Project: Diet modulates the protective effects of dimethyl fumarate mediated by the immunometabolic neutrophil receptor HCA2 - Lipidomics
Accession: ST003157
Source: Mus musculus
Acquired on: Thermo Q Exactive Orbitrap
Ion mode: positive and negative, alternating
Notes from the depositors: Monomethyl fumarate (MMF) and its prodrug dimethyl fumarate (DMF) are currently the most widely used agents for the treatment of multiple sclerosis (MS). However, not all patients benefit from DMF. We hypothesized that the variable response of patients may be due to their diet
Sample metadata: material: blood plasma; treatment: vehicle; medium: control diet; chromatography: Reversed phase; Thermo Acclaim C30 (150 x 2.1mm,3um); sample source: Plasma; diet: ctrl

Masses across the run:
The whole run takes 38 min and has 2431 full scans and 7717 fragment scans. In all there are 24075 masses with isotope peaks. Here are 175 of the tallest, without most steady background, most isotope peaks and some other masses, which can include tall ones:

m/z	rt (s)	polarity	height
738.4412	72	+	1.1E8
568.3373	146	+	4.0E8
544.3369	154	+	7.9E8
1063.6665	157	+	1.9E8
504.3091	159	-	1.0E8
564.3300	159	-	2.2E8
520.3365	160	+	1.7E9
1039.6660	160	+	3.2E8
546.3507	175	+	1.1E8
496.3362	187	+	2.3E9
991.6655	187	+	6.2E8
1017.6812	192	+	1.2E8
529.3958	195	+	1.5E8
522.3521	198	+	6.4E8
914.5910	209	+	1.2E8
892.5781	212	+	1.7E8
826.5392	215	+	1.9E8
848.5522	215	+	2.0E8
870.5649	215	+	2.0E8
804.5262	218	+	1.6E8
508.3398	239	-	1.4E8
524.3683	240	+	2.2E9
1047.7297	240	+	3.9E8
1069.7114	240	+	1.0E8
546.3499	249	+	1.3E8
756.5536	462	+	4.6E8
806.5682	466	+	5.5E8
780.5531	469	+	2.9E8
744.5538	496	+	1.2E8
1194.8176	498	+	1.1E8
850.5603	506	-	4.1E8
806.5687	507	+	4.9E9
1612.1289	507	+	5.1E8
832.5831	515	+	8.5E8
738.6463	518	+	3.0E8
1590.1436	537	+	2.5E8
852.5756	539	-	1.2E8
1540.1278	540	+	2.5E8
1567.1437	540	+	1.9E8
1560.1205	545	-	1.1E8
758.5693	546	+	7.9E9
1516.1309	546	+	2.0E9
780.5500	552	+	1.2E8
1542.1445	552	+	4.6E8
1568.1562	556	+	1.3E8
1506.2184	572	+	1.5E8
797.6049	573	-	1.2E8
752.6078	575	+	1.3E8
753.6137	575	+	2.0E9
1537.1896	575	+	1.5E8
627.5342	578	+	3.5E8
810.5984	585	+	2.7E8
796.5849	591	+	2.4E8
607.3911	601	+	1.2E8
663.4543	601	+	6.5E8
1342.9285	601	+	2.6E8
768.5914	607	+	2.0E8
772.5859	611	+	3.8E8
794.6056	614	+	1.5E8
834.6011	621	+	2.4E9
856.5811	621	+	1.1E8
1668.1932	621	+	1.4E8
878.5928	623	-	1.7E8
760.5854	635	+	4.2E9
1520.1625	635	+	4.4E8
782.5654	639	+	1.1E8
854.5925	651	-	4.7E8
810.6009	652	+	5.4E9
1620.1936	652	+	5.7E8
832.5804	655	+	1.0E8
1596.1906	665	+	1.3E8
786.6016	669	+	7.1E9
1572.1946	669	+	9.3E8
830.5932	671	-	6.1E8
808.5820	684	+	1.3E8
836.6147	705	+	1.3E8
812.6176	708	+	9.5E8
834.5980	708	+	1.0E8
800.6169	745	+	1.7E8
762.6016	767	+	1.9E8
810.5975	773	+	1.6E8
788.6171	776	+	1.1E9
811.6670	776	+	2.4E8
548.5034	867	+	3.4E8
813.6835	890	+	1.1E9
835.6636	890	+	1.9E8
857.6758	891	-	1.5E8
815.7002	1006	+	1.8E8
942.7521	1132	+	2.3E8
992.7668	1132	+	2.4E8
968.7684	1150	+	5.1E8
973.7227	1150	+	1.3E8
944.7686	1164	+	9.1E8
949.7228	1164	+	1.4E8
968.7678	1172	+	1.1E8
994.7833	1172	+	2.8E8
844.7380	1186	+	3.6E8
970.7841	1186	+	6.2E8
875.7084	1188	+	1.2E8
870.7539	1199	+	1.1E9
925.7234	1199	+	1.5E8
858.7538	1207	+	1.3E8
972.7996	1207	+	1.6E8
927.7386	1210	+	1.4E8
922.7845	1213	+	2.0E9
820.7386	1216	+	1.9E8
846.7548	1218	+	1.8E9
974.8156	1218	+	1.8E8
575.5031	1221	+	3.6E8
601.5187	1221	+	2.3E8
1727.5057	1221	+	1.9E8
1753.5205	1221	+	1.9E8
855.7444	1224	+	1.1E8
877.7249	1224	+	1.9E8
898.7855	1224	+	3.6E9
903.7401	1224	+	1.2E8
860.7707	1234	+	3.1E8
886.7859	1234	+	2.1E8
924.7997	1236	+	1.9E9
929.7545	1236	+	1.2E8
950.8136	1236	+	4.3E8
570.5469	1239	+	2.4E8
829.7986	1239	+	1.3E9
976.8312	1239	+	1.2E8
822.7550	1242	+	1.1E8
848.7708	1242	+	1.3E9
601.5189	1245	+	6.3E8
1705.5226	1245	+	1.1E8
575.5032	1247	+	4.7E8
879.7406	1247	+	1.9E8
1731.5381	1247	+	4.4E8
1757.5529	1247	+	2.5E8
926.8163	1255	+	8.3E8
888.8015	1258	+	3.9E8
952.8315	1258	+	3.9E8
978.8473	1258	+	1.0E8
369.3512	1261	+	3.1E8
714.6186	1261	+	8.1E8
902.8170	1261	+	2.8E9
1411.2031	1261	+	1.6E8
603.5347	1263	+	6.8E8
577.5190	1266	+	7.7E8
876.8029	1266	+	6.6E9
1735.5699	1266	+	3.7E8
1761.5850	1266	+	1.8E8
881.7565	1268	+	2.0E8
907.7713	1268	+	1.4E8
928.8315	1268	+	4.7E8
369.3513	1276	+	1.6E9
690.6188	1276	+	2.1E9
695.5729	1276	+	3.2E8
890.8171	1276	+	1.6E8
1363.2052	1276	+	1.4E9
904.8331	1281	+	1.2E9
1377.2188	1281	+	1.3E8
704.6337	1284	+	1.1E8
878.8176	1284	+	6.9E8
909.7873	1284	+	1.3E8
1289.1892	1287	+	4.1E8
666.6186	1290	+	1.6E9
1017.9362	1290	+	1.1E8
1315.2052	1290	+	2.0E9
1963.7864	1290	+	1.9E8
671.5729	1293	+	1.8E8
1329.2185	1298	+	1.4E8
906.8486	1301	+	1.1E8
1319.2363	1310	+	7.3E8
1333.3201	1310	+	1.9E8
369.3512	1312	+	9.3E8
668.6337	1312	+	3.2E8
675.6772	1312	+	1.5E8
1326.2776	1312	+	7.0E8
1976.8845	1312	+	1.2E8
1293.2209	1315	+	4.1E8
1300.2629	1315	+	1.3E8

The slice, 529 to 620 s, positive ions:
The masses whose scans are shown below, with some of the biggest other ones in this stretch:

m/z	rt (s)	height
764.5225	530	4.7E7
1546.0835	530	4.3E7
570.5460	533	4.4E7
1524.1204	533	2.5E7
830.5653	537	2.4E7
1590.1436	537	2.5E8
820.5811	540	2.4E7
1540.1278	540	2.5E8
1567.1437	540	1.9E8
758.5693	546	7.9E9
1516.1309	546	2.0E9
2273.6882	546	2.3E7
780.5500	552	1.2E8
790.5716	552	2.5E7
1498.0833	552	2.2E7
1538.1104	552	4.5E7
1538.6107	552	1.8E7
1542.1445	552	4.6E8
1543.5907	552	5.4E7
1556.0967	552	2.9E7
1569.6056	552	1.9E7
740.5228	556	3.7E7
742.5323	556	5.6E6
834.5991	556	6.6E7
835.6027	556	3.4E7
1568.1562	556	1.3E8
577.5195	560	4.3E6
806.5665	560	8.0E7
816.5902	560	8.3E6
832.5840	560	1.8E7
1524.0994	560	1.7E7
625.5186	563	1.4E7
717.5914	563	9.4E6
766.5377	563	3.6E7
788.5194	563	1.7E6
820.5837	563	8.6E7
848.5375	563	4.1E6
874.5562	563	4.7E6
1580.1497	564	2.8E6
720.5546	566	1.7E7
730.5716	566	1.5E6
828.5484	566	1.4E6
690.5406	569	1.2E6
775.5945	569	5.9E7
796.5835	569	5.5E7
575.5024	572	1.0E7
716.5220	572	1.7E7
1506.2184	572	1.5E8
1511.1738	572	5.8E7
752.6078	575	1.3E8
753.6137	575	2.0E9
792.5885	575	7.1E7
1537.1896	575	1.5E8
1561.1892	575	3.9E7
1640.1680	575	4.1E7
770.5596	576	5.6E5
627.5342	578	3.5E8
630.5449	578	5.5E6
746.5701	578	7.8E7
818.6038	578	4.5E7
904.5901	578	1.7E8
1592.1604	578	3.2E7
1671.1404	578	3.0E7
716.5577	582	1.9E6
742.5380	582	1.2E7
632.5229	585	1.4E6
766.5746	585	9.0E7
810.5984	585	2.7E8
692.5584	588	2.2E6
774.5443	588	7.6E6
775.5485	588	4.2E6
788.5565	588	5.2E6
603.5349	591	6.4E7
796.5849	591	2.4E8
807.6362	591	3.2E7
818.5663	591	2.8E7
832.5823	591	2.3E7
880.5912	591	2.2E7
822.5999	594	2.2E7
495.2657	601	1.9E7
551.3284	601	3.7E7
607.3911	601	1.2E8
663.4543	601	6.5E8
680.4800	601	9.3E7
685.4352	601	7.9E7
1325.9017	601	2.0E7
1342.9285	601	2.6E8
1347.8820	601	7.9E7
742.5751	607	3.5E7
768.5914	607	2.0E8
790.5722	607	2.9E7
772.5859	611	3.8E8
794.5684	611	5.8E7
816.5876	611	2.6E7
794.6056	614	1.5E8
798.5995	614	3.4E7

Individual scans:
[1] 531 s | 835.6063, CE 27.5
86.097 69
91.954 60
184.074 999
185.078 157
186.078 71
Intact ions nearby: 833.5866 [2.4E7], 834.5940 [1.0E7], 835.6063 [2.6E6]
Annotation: Tentative composition C48H85NO8P+. What was isolated is the M+1 isotope of that ion. (p = 0.50)

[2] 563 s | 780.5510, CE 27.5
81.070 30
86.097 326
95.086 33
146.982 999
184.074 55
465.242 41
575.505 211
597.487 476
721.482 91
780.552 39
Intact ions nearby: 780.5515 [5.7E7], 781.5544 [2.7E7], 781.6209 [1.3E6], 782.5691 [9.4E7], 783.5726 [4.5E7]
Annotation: Ion formula C42H80NNaO8P+; adduct and structure open. (p = 0.99). Likely class: Glycerophospholipids.
Peak formulas, by exact mass:
86.097 = C5H12N+
146.982 = C2H5NaO4P+
465.242 = C23H39NaO6P+
721.482 = C39H71NaO8P+ (loss of C3H9N)
780.552 = precursor

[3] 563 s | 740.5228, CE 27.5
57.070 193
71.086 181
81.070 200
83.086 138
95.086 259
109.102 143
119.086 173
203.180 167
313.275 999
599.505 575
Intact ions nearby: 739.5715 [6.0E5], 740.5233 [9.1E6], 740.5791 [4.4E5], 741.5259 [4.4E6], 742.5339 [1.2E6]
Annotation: Ion formula C41H75NO8P+; adduct and structure open. (p = 1.00). Likely class: Glycerophospholipids.
Peak formulas, by exact mass:
57.070 = C4H9+
71.086 = C5H11+
81.070 = C6H9+
83.086 = C6H11+
95.086 = C7H11+
109.102 = C8H13+
119.086 = C9H11+
203.180 = C15H23+
313.275 = C19H37O3+
599.505 = C39H67O4+

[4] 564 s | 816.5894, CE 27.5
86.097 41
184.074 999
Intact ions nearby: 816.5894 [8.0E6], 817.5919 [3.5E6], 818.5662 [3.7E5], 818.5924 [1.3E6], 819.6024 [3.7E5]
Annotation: Ion C48H83NO7P+, likely [M+H]+ of C48H82NO7P; structure open. (p = 0.94). Likely class: Glycerophospholipids.
Peak formulas, by exact mass:
86.097 = C5H12N+
184.074 = C5H15NO4P+

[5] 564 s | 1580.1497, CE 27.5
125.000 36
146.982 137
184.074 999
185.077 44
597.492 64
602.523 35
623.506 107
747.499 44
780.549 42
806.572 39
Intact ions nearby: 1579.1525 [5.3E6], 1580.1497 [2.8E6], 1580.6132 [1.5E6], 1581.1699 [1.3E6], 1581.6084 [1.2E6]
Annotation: Likely the lipid PC O-38:7 (C46H80NO7P, [2M+H]+). This ion alone may not settle the call. (p = 0.77).
Peak formulas, by exact mass:
184.074 = C5H15NO4P+

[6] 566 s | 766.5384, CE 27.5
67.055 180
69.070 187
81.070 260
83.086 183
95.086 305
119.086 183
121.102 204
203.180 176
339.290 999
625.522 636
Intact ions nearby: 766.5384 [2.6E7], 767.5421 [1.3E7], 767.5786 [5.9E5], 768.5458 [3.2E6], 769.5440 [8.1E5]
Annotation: Ion formula C43H77NO8P+; adduct and structure open. (p = 1.00). Likely class: Glycerophospholipids.
Peak formulas, by exact mass:
67.055 = C5H7+
69.070 = C5H9+
81.070 = C6H9+
83.086 = C6H11+
95.086 = C7H11+
119.086 = C9H11+
121.102 = C9H13+
203.180 = C15H23+
339.290 = C21H39O3+
625.522 = C41H69O4+

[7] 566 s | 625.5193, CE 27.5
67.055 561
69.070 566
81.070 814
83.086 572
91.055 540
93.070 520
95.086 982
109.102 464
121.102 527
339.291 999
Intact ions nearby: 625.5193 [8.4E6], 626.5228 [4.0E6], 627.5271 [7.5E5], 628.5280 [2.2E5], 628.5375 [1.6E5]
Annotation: Ion formula C41H69O4+; adduct and structure open. (p = 0.99). Likely class: Glycerolipids.
Peak formulas, by exact mass:
67.055 = C5H7+
69.070 = C5H9+
81.070 = C6H9+
83.086 = C6H11+
91.055 = C7H7+
93.070 = C7H9+
95.086 = C7H11+
109.102 = C8H13+
121.102 = C9H13+
339.291 = C21H39O3+

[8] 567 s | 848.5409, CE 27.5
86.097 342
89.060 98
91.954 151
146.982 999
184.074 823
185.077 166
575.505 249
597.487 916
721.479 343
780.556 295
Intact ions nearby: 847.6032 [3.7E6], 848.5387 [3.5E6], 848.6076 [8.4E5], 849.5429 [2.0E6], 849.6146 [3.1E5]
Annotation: Low-mass fragments fit 89.060 C4H9O2+, 86.097 C5H12N+.

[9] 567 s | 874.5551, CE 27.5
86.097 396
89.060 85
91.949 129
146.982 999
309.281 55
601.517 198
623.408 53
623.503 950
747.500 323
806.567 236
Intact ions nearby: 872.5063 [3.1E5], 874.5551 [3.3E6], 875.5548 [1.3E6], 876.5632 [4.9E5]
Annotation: Low-mass fragments fit 89.060 C4H9O2+, 86.097 C5H12N+. Possible markers: 86.097 (leucine or isoleucine immonium).

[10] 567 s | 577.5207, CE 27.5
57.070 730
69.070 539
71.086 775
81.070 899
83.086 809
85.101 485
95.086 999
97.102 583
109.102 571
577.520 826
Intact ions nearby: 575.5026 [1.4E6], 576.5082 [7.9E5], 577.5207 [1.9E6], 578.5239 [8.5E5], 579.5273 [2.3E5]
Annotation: Ion formula C37H69O4+; adduct and structure open. (p = 1.00). Likely class: Glycerolipids.
Peak formulas, by exact mass:
57.070 = C4H9+
69.070 = C5H9+
71.086 = C5H11+
81.070 = C6H9+
83.086 = C6H11+
85.101 = C6H13+
95.086 = C7H11+
97.102 = C7H13+
109.102 = C8H13+
577.520 = precursor

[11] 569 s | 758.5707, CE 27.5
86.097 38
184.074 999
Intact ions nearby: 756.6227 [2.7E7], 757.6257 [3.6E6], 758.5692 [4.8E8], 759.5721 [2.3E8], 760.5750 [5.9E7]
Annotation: Appears at about the same time as scan 2, and together they fit one molecule, C42H80NO8P, as [M+Na]+ there and [M+H]+ here. Lipid PC 34:2 (C42H80NO8P, [M+H]+); chains and positions are not fixed. (p = 0.99).
Peak formulas, by exact mass:
184.074 = C5H15NO4P+

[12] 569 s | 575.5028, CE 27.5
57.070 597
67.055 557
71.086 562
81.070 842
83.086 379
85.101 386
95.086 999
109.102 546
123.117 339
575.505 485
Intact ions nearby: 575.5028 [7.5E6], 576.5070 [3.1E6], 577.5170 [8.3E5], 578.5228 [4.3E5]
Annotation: Ion formula C37H67O4+; adduct and structure open. (p = 1.00). Likely class: Glycerolipids.
Peak formulas, by exact mass:
57.070 = C4H9+
67.055 = C5H7+
71.086 = C5H11+
81.070 = C6H9+
83.086 = C6H11+
85.101 = C6H13+
95.086 = C7H11+
109.102 = C8H13+
123.117 = C9H15+
575.505 = precursor

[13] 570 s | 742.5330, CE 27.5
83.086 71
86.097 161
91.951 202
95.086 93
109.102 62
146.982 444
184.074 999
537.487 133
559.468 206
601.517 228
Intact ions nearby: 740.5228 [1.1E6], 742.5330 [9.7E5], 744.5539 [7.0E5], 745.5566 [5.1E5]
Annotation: Ion formula C39H78NNaO8P+; adduct and structure open. (p = 0.97). Likely class: Glycerophospholipids. This ion alone may not settle the call.
Peak formulas, by exact mass:
83.086 = C6H11+
86.097 = C5H12N+
95.086 = C7H11+
109.102 = C8H13+
146.982 = C2H5NaO4P+
601.517 = C37H70NaO4+

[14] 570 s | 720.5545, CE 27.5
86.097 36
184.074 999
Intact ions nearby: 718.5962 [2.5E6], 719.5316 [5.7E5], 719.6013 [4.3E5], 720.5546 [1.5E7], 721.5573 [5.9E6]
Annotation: Ion formula C39H79NO8P+; adduct and structure open. (p = 1.00). Likely class: Glycerophospholipids.
Peak formulas, by exact mass:
184.074 = C5H15NO4P+

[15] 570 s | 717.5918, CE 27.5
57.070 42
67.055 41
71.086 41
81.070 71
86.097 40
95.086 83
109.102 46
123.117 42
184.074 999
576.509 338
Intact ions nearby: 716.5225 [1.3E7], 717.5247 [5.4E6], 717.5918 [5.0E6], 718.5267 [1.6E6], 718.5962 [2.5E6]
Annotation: Ion C40H82N2O6P+, likely [M+H]+ of C40H81N2O6P; structure open. (p = 0.95). Likely class: Sphingolipids.
Peak formulas, by exact mass:
57.070 = C4H9+
67.055 = C5H7+
71.086 = C5H11+
81.070 = C6H9+
86.097 = C5H12N+
95.086 = C7H11+
109.102 = C8H13+
123.117 = C9H15+
184.074 = C5H15NO4P+

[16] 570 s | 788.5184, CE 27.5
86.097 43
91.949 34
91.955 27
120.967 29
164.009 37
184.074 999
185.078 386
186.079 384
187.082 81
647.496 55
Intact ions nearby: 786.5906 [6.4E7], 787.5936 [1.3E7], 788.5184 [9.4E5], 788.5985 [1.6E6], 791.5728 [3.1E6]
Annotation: Ion formula C43H76NNaO8P+; adduct and structure open. (p = 0.98). Likely class: Glycerophospholipids. This ion alone may not settle the call.
Peak formulas, by exact mass:
86.097 = C5H12N+

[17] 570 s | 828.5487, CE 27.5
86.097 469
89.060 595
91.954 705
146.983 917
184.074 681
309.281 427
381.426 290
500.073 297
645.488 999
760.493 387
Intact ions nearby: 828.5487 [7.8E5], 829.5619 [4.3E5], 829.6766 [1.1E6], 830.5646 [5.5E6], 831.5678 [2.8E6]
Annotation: Likely the lipid PC 38:6 (C46H80NO8P, [M+Na]+). This ion alone may not settle the call. (p = 0.74).
Peak formulas, by exact mass:
86.097 = C5H12N+
146.983 = C2H5NaO4P+
309.281 = C20H37O2+

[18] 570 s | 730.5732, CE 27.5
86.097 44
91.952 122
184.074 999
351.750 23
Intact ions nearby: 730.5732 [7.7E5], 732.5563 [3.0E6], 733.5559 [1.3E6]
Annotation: Tentative composition C41H81NO7P+. (p = 0.73). Likely class: Glycerophospholipids.
Peak formulas, by exact mass:
86.097 = C5H12N+
184.074 = C5H15NO4P+

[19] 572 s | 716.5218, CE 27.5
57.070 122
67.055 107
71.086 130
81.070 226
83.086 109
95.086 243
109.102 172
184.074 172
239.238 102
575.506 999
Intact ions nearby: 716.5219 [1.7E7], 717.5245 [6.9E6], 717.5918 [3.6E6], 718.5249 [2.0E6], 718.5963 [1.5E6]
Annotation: Ion formula C39H75NO8P+; adduct and structure open. (p = 1.00). Likely class: Glycerophospholipids.
Peak formulas, by exact mass:
57.070 = C4H9+
67.055 = C5H7+
71.086 = C5H11+
81.070 = C6H9+
83.086 = C6H11+
95.086 = C7H11+
109.102 = C8H13+
184.074 = C5H15NO4P+
239.238 = C16H31O+
575.506 = C37H67O4+

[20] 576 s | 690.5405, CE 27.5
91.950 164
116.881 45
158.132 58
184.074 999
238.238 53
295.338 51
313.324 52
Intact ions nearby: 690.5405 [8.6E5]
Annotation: [M+H]+ of PC O-30:1, C38H76NO7P (rule-based lipid annotation). Only the total of carbons and double bonds is known.
Peak formulas, by exact mass:
184.074 = C5H15NO4P+
295.338 = C21H43+

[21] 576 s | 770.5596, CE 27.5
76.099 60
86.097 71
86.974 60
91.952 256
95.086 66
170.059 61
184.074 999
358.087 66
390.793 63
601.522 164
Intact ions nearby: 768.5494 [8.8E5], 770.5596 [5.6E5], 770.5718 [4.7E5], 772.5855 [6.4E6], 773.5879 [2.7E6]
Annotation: Low-mass fragments fit 95.086 C7H11+, 86.097 C5H12N+.

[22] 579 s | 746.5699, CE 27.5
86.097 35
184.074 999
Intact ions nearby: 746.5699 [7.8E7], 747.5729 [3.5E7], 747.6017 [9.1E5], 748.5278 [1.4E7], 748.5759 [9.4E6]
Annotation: Ion C41H81NO8P+, likely [M+H]+ of C41H80NO8P; structure open. (p = 0.91). Likely class: Glycerophospholipids.
Peak formulas, by exact mass:
184.074 = C5H15NO4P+

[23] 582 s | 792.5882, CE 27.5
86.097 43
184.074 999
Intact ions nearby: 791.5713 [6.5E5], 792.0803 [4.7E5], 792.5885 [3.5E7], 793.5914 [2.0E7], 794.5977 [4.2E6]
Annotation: Lipid PC O-38:6 (C46H82NO7P, [M+H]+); chains and positions are not fixed. (p = 0.94).
Peak formulas, by exact mass:
86.097 = C5H12N+
184.074 = C5H15NO4P+

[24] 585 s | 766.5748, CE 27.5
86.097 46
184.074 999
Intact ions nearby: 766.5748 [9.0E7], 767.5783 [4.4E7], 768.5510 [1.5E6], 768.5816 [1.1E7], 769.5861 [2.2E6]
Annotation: Ion formula C44H81NO7P+; adduct and structure open. (p = 1.00). Likely class: Glycerophospholipids.
Peak formulas, by exact mass:
86.097 = C5H12N+
184.074 = C5H15NO4P+

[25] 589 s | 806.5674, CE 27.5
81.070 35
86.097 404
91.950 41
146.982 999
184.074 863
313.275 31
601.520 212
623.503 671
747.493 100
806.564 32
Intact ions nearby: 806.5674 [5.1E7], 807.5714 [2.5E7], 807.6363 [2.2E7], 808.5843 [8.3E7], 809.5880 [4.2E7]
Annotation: Tentative composition C44H82NNaO8P+. (p = 0.60). Likely class: Glycerophospholipids.
Peak formulas, by exact mass:
86.097 = C5H12N+
146.982 = C2H5NaO4P+
747.493 = C41H73NaO8P+ (loss of C3H9N)
806.564 = precursor

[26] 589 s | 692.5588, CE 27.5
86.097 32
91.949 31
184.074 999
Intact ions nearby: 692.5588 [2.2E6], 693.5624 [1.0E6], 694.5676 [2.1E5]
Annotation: Level 3: PC O-30:0 | C38H78NO7P | [M+H]+. Only the total of carbons and double bonds is known.
Peak formulas, by exact mass:
184.074 = C5H15NO4P+

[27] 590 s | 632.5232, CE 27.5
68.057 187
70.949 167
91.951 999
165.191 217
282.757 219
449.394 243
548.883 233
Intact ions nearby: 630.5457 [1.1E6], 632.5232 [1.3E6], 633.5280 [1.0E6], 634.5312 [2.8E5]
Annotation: Reads as inorganic or metal-containing ion. (p = 0.65)

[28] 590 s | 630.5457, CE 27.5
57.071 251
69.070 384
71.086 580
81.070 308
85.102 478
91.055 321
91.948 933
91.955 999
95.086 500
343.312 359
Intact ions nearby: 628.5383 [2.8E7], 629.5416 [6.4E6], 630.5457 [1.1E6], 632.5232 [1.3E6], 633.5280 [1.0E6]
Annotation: Low-mass fragments fit 95.086 C7H11+, 91.055 C7H7+, 85.102 C6H13+, 81.070 C6H9+, 71.086 C5H11+, 69.070 C5H9+, 57.071 C4H9+. Possible markers: 91.055 (benzyl or tropylium).

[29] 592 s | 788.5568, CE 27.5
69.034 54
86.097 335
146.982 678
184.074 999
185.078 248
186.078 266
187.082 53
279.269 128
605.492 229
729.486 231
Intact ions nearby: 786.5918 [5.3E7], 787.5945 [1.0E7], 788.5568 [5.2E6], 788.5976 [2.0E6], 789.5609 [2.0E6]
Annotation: Ion formula C44H80NNaO7P+; adduct and structure open. (p = 0.93). Likely class: Glycerophospholipids.
Peak formulas, by exact mass:
69.034 = C4H5O+
86.097 = C5H12N+
146.982 = C2H5NaO4P+
279.269 = C19H35O+
729.486 = C41H71NaO7P+ (loss of C3H9N)

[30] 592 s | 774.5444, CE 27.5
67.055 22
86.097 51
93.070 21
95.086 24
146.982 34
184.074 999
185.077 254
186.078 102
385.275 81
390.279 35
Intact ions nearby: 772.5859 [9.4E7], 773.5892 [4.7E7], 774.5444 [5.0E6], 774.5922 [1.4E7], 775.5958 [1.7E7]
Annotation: Ion formula C45H77NO7P+; adduct and structure open. (p = 0.99). Likely class: Glycerophospholipids.
Peak formulas, by exact mass:
86.097 = C5H12N+
184.074 = C5H15NO4P+

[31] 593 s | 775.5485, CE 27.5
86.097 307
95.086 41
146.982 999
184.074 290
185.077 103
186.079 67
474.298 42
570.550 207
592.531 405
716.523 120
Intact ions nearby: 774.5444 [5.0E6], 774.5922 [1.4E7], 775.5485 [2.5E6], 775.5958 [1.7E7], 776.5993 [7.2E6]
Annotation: Ion formula C45H77NO7P+; adduct and structure open. What was isolated is the M+1 isotope of that ion. The spectrum may be mixed.

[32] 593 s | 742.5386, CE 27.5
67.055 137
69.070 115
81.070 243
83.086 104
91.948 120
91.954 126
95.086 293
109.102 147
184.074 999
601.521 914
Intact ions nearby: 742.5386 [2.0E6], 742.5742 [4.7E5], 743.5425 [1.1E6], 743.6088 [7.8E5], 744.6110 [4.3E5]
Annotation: Ion formula C41H77NO8P+; adduct and structure open. (p = 1.00). Likely class: Glycerophospholipids.
Peak formulas, by exact mass:
67.055 = C5H7+
69.070 = C5H9+
81.070 = C6H9+
83.086 = C6H11+
95.086 = C7H11+
109.102 = C8H13+
184.074 = C5H15NO4P+
601.521 = C39H69O4+

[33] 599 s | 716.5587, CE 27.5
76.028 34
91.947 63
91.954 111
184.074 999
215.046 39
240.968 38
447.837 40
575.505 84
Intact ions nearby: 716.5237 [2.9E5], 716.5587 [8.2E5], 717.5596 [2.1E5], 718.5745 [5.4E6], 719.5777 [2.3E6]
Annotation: ether phosphatidylcholine; PC O-32:2; C40H78NO7P; [M+H]+. Sum composition; the individual chains are not resolved.
Peak formulas, by exact mass:
184.074 = C5H15NO4P+
575.505 = C37H67O4+

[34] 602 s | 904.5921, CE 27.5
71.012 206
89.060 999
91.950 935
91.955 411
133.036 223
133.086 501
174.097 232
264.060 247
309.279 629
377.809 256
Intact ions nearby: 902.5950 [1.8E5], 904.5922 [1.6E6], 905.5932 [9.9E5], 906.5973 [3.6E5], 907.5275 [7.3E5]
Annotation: Low-mass fragments fit 89.060 C4H9O2+, 71.012 C3H3O2+. Possible markers: 89.060 (polyethylene glycol unit).

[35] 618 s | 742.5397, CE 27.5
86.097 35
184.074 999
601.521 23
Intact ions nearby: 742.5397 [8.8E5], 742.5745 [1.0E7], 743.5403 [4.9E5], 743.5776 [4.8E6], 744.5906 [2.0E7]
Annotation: Lipid PE 36:3 (C41H76NO8P, [M+H]+); chains and positions are not fixed. (p = 0.98).
Peak formulas, by exact mass:
184.074 = C5H15NO4P+

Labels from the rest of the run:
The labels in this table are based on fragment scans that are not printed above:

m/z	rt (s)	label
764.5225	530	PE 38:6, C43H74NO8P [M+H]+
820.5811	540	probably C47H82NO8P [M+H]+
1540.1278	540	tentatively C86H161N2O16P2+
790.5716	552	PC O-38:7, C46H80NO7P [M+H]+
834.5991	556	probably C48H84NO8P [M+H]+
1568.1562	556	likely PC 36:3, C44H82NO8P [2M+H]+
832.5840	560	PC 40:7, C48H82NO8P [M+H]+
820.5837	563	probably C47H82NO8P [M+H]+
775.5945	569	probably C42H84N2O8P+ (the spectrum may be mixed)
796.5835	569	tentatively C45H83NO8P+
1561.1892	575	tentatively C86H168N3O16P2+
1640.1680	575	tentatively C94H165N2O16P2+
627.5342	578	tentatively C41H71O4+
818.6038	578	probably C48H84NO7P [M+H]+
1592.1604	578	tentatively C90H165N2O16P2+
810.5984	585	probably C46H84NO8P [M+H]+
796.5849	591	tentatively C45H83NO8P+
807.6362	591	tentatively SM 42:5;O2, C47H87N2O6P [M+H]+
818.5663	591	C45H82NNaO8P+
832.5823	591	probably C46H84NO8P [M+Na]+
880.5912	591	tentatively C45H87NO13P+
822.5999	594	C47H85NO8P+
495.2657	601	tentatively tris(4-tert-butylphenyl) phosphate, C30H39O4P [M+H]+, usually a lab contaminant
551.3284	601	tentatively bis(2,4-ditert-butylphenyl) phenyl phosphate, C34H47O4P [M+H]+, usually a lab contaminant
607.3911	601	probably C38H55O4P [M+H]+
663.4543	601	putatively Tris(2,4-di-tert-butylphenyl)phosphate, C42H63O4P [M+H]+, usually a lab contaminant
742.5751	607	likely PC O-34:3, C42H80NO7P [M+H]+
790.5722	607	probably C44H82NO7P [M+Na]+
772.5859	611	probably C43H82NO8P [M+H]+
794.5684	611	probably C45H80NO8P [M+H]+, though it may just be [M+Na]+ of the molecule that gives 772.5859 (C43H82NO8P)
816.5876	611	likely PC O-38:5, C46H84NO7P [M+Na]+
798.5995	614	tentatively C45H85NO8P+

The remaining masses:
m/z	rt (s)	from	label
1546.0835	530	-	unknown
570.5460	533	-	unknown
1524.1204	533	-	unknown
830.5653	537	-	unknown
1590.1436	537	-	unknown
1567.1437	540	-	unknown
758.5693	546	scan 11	PC 34:2, C42H80NO8P [M+H]+
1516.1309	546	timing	probably [2M+H]+ of the molecule that gives 758.5693 (PC 34:2)
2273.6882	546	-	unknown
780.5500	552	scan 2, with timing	probably [M+Na]+ of the molecule that gives 758.5693 (PC 34:2)
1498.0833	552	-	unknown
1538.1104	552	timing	probably [2M+Na]+ of the molecule that gives 758.5693 (PC 34:2)
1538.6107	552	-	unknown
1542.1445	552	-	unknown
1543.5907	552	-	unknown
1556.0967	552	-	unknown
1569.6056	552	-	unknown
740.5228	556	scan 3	C41H75NO8P+
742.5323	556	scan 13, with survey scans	probably an isotope peak of 740.5228, and not the ion that its scan alone suggests
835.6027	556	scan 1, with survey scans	probably an isotope peak of 834.5991
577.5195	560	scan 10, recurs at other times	C37H69O4+ (perhaps background, or a peak's tail)
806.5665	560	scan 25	tentatively C44H82NNaO8P+
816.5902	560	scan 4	probably C48H82NO7P [M+H]+
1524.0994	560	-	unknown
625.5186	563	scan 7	C41H69O4+
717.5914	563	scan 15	probably C40H81N2O6P [M+H]+
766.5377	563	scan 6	C43H77NO8P+
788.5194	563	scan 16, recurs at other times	probably C43H76NNaO8P+ (perhaps background, or a peak's tail)
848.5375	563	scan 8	unknown
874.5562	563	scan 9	unknown
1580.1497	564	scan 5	likely PC O-38:7, C46H80NO7P [2M+H]+
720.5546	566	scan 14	C39H79NO8P+
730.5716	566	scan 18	tentatively C41H81NO7P+
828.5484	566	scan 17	likely PC 38:6, C46H80NO8P [M+Na]+
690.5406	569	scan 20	PC O-30:1, C38H76NO7P [M+H]+
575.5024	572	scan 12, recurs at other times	C37H67O4+ (perhaps background, or a peak's tail)
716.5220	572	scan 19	C39H75NO8P+
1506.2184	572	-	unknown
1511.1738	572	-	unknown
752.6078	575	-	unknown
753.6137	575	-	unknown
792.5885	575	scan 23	PC O-38:6, C46H82NO7P [M+H]+
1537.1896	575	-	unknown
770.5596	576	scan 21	unknown
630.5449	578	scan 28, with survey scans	probably an isotope peak of 627.5342
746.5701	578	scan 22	probably C41H80NO8P [M+H]+
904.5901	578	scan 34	unknown
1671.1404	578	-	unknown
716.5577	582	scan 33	PC O-32:2, C40H78NO7P [M+H]+
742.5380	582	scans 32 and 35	PE 36:3, C41H76NO8P [M+H]+
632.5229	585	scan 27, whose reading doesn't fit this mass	unknown
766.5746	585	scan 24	C44H81NO7P+
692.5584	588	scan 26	PC O-30:0, C38H78NO7P [M+H]+
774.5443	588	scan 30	C45H77NO7P+
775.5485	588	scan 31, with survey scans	probably an isotope peak of 774.5443
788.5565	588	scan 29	C44H80NNaO7P+
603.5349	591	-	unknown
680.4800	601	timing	probably [M+NH4]+ of the molecule that gives 663.4543 (putatively Tris(2,4-di-tert-butylphenyl)phosphate), usually a lab contaminant
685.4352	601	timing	probably [M+Na]+ of the molecule that gives 663.4543 (putatively Tris(2,4-di-tert-butylphenyl)phosphate), usually a lab contaminant
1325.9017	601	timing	probably [2M+H]+ of the molecule that gives 663.4543 (putatively Tris(2,4-di-tert-butylphenyl)phosphate), usually a lab contaminant
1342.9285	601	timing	probably [2M+NH4]+ of the molecule that gives 663.4543 (putatively Tris(2,4-di-tert-butylphenyl)phosphate), usually a lab contaminant
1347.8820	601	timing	probably [2M+Na]+ of the molecule that gives 663.4543 (putatively Tris(2,4-di-tert-butylphenyl)phosphate), usually a lab contaminant
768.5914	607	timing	probably [M+H]+ of the molecule that gives 790.5722 (C44H82NO7P)
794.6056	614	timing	probably [M+H]+ of the molecule that gives 816.5876 (likely PC O-38:5)

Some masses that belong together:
- At 546 s, 4 masses probably come from one molecule, PC 34:2 (C42H80NO8P): 758.5693 [M+H]+, 780.5500 [M+Na]+, 1516.1309 [2M+H]+ and 1538.1104 [2M+Na]+.
- At 601 s, 6 masses probably come from one molecule, putatively Tris(2,4-di-tert-butylphenyl)phosphate (C42H63O4P), usually a lab contaminant: 663.4543 [M+H]+, 685.4352 [M+Na]+, 680.4800 [M+NH4]+, 1325.9017 [2M+H]+, 1347.8820 [2M+Na]+ and 1342.9285 [2M+NH4]+.
- At 607 s, 2 masses probably come from one molecule, C44H82NO7P: 790.5722 [M+Na]+ and 768.5914 [M+H]+.
- At 611 s, 2 masses probably come from one molecule, likely PC O-38:5 (C46H84NO7P): 816.5876 [M+Na]+ and 794.6056 [M+H]+.